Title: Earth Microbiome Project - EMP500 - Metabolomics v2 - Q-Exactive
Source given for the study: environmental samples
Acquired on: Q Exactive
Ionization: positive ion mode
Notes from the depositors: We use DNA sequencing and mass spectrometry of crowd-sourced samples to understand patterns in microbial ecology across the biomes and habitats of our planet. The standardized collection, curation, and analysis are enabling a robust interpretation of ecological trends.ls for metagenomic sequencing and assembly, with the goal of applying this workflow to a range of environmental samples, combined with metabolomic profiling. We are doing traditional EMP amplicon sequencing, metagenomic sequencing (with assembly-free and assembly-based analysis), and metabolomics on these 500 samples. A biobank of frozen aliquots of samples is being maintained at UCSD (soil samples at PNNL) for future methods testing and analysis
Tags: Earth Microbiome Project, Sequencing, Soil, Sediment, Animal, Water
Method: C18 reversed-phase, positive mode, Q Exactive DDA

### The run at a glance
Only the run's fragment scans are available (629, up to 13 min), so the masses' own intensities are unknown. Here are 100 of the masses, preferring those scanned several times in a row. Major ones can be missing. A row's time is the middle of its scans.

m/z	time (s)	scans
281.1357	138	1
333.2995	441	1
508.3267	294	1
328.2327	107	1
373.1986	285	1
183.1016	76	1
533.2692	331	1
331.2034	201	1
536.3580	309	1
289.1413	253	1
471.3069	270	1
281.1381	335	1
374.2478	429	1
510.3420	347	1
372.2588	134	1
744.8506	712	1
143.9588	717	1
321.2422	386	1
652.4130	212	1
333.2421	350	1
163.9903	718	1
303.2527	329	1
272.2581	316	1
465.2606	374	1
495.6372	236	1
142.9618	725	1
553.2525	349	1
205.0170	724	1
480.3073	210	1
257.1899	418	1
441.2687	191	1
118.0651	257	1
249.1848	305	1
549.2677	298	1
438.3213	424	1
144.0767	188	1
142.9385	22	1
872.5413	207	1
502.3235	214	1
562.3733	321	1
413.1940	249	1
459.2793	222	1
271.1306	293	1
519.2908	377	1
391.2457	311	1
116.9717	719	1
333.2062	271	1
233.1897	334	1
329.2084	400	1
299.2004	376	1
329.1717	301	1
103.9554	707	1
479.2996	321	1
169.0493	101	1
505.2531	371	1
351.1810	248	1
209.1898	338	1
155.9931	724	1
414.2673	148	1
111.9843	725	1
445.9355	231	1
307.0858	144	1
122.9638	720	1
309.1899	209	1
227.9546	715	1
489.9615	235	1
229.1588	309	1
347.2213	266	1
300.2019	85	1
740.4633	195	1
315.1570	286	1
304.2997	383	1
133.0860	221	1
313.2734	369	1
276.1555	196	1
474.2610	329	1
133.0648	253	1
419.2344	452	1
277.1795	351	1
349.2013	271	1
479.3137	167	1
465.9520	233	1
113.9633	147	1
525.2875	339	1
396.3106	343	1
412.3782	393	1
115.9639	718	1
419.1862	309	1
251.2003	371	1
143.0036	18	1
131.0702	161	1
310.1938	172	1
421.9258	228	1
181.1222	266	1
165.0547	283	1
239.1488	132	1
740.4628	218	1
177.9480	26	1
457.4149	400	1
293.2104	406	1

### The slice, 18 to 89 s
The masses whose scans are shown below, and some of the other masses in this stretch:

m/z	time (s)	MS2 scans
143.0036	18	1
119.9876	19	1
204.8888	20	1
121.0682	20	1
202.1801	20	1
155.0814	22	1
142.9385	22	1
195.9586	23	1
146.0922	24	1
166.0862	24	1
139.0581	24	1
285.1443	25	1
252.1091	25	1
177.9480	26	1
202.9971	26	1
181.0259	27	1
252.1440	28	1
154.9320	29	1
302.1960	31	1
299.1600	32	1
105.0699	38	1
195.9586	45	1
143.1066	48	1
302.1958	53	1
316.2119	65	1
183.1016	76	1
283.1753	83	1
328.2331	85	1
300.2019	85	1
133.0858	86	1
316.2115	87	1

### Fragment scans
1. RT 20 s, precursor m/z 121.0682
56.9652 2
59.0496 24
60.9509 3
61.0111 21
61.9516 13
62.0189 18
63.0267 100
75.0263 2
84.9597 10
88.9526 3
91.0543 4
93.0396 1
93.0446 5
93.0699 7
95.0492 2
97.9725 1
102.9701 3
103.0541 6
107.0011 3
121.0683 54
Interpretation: Fragments: 63.0267 C2H7S+, 61.0111 C2H5S+, 59.0496 C3H7O+. Ion C5H13OS+, likely [M]+ of C5H13OS; structure open. Confidence 0.89.
Candidates for C5H13OS [M]+, with the chance of each: 2-hydroxypropyl(dimethyl)sulfanium, CC(O)C[S+](C)C 0.15; CCC(O)[S+](C)C (in silico) 0.06; CC(CO)[S+](C)C (in silico) 0.06; 3-hydroxypropyl(dimethyl)sulfanium, C[S+](C)CCCO 0.03; not listed 0.70

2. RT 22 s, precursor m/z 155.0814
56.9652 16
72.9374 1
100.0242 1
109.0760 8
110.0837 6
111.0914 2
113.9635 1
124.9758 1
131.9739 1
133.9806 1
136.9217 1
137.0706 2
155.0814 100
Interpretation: Losses from the precursor: H2O to 137.0706, CO2 to 111.0914, CH2O2 to 109.0760. Peaks explained: 137.0706 C7H9N2O+, 111.0914 C6H11N2+, 109.0760 C6H9N2+. Ion C7H11N2O2+, likely [M+H]+ of C7H10N2O2; structure open. Confidence 0.75.

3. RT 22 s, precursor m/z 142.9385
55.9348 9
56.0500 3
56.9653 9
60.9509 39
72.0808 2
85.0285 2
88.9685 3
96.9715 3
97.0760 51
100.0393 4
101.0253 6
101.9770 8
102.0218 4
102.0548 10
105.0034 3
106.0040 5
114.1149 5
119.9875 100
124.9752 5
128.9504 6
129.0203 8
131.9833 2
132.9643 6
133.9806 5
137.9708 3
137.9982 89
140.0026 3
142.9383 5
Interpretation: No formula scored well. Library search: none.

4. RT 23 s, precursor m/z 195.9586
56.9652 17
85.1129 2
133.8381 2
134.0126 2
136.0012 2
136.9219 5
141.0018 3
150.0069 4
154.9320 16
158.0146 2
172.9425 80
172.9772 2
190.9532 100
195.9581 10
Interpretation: Likely inorganic or metal-containing ion. Confidence 0.80.

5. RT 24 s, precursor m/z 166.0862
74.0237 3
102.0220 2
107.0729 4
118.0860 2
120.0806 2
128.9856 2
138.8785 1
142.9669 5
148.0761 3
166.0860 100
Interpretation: Losses from the precursor: H2O to 148.0761, CH2O2 to 120.0806. Assigned ions: 148.0761 C9H10NO+, 74.0237 C2H4NO2+. Ion C9H12NO2+, likely [M+H]+ of C9H11NO2; structure open. Confidence 0.95.
Candidates for C9H11NO2 [M+H]+, with the chance of each: 5,6,7,8-tetrahydroisoquinoline-7,8-diol, OC1CCc2ccncc2C1O 0.12; 1,5-dimethyl-6-methylidenepyridine-3-carboxylic acid, C=C1C(C)=CC(C(=O)O)=CN1C 0.05; not listed 0.83

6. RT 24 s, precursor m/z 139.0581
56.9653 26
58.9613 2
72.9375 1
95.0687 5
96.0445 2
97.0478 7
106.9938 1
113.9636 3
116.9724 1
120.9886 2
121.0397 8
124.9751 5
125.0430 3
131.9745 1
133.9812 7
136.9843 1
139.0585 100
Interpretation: Losses from the precursor: C2H2O to 97.0478, CO2 to 95.0687. Tentative composition C7H8NO2+. What was isolated is the M+1 isotope of that ion.

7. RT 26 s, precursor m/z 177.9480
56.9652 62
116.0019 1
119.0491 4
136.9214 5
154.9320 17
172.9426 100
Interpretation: Likely inorganic or metal-containing ion. Confidence 0.80.

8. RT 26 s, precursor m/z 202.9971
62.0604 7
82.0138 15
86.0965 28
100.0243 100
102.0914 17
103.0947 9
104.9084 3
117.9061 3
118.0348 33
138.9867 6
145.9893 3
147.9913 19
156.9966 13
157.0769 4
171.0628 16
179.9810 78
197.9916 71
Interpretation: Likely magnesium adduct ion: MgC4H7N2O4S+. Confidence 0.50.

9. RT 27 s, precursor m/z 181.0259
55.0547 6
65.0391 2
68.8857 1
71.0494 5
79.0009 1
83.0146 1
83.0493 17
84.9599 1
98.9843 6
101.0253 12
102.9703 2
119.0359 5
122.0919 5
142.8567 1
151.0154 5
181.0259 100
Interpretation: Losses from the precursor: CH2O to 151.0154, H3PO4 to 83.0493. Assigned product ions: 83.0493 C5H7O+, 55.0547 C4H7+. Tentative composition C5H10O5P+. Confidence 0.67.
Candidates for C5H9O5P [M+H]+, with the chance of each: O=P12OCC(CO)(CO1)CO2 0.15; O=P1(O)OCC2(COC2)CO1 (in silico) 0.04; not listed 0.81

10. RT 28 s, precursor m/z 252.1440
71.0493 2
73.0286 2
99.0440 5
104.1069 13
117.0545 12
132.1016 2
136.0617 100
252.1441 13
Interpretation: Tentative composition C10H22NO6+. This scan alone may not settle the call.

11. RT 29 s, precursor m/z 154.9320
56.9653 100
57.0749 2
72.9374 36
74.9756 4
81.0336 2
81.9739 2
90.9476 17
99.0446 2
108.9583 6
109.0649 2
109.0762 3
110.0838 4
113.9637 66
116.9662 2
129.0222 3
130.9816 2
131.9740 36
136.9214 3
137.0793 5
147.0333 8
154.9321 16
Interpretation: Likely inorganic or metal-containing ion. Confidence 0.80.

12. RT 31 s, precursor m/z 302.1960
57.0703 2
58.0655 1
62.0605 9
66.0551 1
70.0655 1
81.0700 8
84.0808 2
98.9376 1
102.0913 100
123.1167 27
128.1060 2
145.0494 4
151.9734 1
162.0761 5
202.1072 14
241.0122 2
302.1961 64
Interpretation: Assigned ions: 202.1072 C9H16NO4+, 123.1167 C9H15+, 102.0913 C5H12NO+. [M+H]+ of C15H27NO5; a weak lead is CC1(C)CC(OC(=O)CCC(=O)O)CC(C)(C)N1CCO or something close to it. Confidence 0.51.

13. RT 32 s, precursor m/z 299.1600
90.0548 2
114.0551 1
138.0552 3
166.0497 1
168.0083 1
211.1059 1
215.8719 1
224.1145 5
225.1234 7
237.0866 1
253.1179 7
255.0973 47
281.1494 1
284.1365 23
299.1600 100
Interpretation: Assigned ions: 255.0973 C11H15N2O5+, 253.1179 C12H17N2O4+, 225.1234 C11H17N2O3+, 138.0552 C7H8NO2+, 90.0548 C3H8NO2+. Ion C14H23N2O5+, likely [M+H]+ of C14H22N2O5; structure open. Confidence 0.97.

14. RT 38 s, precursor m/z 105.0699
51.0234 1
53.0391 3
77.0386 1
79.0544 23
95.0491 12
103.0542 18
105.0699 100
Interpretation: Fragments: 79.0544 C6H7+, 53.0391 C4H5+. Composition C8H9+; not identified further.

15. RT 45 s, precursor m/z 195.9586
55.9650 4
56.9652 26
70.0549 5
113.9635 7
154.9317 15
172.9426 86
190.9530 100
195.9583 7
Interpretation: Likely inorganic or metal-containing ion. Confidence 0.80.

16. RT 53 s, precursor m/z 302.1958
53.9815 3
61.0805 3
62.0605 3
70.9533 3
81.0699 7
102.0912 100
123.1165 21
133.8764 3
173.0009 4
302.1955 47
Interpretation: Assigned ions: 123.1165 C9H15+, 102.0912 C5H12NO+, 81.0699 C6H9+. Tentatively CC1(C)CC(OC(=O)CCC(=O)O)CC(C)(C)N1CCO (C15H27NO5, [M+H]+). Confidence 0.64.
Candidates for C15H27NO5 [M+H]+, with the chance of each: CC1(C)CC(OC(=O)CCC(=O)O)CC(C)(C)N1CCO 0.64; CC1(C)CC(O)CC(C)(C)N1CCOC(=O)CCC(=O)O 0.05; CCON1C(C)(C)CC(OC(=O)CCC(=O)O)CC1(C)C 0.04; CC(O)N1C(C)(C)CC(OC(=O)CCC(=O)O)CC1(C)C 0.03; not listed 0.24

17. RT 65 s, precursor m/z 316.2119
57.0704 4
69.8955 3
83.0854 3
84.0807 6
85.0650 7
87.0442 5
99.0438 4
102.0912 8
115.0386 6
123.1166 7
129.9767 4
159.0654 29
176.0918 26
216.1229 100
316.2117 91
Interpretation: Assigned product ions: 216.1229 C10H18NO4+, 176.0918 C7H14NO4+, 159.0654 C7H11O4+. Tentatively COC(=O)CCC(=O)OCCN1C(C)(C)CC(O)CC1(C)C (C16H29NO5, [M+H]+). Confidence 0.65.
Candidates for C16H29NO5 [M+H]+, with the chance of each: COC(=O)CCC(=O)OCCN1C(C)(C)CC(O)CC1(C)C 0.65; C=C(CC(=O)OC)OOCCN1C(C)(C)CC(O)CC1(C)C 0.06; COC(=O)CCC(=O)OCCN1C(C)(C)CCC(O)C1(C)C 0.03; not listed 0.26

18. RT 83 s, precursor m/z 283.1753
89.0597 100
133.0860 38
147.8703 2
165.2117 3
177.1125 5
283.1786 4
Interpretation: Assigned product ions: 177.1125 C8H17O4+, 133.0860 C6H13O3+, 89.0597 C4H9O2+. [M+H]+ of C12H26O7, probably Hexaethylene glycol, OCCOCCOCCOCCOCCOCCO. Confidence 0.75.
Candidates for C12H26O7 [M+H]+, with the chance of each: Hexaethylene glycol, OCCOCCOCCOCCOCCOCCO 0.75; not listed 0.25

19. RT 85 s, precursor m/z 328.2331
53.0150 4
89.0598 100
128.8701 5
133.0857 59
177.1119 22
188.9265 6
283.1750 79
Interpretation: Losses from the precursor: C2H7N to 283.1750. Tentatively CCOCCOCCOCCOCCOCCOCCO (C14H30O7, [M+NH4]+). Confidence 0.63.
Candidates for C14H30O7 [M+NH4]+, with the chance of each: CCOCCOCCOCCOCCOCCOCCO 0.63; not listed 0.37

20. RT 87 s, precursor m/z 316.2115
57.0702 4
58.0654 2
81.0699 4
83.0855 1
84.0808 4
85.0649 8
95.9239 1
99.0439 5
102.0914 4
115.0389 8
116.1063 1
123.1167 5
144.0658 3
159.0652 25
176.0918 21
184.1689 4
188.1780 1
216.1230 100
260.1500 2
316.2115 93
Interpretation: Peaks explained: 216.1230 C10H18NO4+, 176.0918 C7H14NO4+, 159.0652 C7H11O4+, 85.0649 C5H9O+. Tentatively COC(=O)CCC(=O)OCCN1C(C)(C)CC(O)CC1(C)C (C16H29NO5, [M+H]+). Confidence 0.66.
Candidates for C16H29NO5 [M+H]+, with the chance of each: COC(=O)CCC(=O)OCCN1C(C)(C)CC(O)CC1(C)C 0.66; C=C(CC(=O)OC)OOCCN1C(C)(C)CC(O)CC1(C)C 0.06; COC(=O)CCC(=O)OCCN1C(C)(C)CCC(O)C1(C)C 0.03; not listed 0.25

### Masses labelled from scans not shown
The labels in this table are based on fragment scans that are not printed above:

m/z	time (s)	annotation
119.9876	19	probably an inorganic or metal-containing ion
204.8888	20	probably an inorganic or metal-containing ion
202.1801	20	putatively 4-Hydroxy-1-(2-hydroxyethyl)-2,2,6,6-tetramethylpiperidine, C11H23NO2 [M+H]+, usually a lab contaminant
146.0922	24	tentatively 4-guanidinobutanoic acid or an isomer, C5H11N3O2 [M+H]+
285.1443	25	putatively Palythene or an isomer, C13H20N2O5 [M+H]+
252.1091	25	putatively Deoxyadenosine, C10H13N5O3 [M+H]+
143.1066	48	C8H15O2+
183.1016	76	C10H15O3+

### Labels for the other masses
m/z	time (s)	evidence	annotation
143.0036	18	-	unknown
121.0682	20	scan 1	probably C5H13OS [M]+
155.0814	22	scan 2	probably C7H10N2O2 [M+H]+
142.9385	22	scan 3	unknown
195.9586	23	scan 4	probably an inorganic or metal-containing ion
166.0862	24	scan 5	probably C9H11NO2 [M+H]+
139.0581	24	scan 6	perhaps an isotope peak of C7H8NO2+
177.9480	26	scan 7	probably an inorganic or metal-containing ion
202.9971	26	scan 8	probably a magnesium adduct ion
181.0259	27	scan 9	tentatively C5H10O5P+
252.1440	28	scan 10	tentatively C10H22NO6+
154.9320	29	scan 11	probably an inorganic or metal-containing ion
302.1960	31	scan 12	tentatively CC1(C)CC(OC(=O)CCC(=O)O)CC(C)(C)N1CCO or an isomer, C15H27NO5 [M+H]+, usually a lab contaminant
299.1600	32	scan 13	probably C14H22N2O5 [M+H]+
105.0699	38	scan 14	probably C8H9+
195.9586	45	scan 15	probably an inorganic or metal-containing ion
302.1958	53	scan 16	tentatively CC1(C)CC(OC(=O)CCC(=O)O)CC(C)(C)N1CCO, C15H27NO5 [M+H]+, usually a lab contaminant
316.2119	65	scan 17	tentatively COC(=O)CCC(=O)OCCN1C(C)(C)CC(O)CC1(C)C, C16H29NO5 [M+H]+, usually a lab contaminant
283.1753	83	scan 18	likely Hexaethylene glycol, C12H26O7 [M+H]+, usually a lab contaminant
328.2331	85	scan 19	tentatively CCOCCOCCOCCOCCOCCOCCO, C14H30O7 [M+NH4]+, usually a lab contaminant
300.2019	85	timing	probably [M+NH4]+ of the molecule that gives 283.1753 (likely Hexaethylene glycol), usually a lab contaminant
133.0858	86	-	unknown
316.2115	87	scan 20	tentatively COC(=O)CCC(=O)OCCN1C(C)(C)CC(O)CC1(C)C, C16H29NO5 [M+H]+, usually a lab contaminant

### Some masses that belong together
- At 83 s, 2 masses probably come from one molecule, likely Hexaethylene glycol (C12H26O7), usually a lab contaminant: 283.1753 [M+H]+ and 300.2019 [M+NH4]+.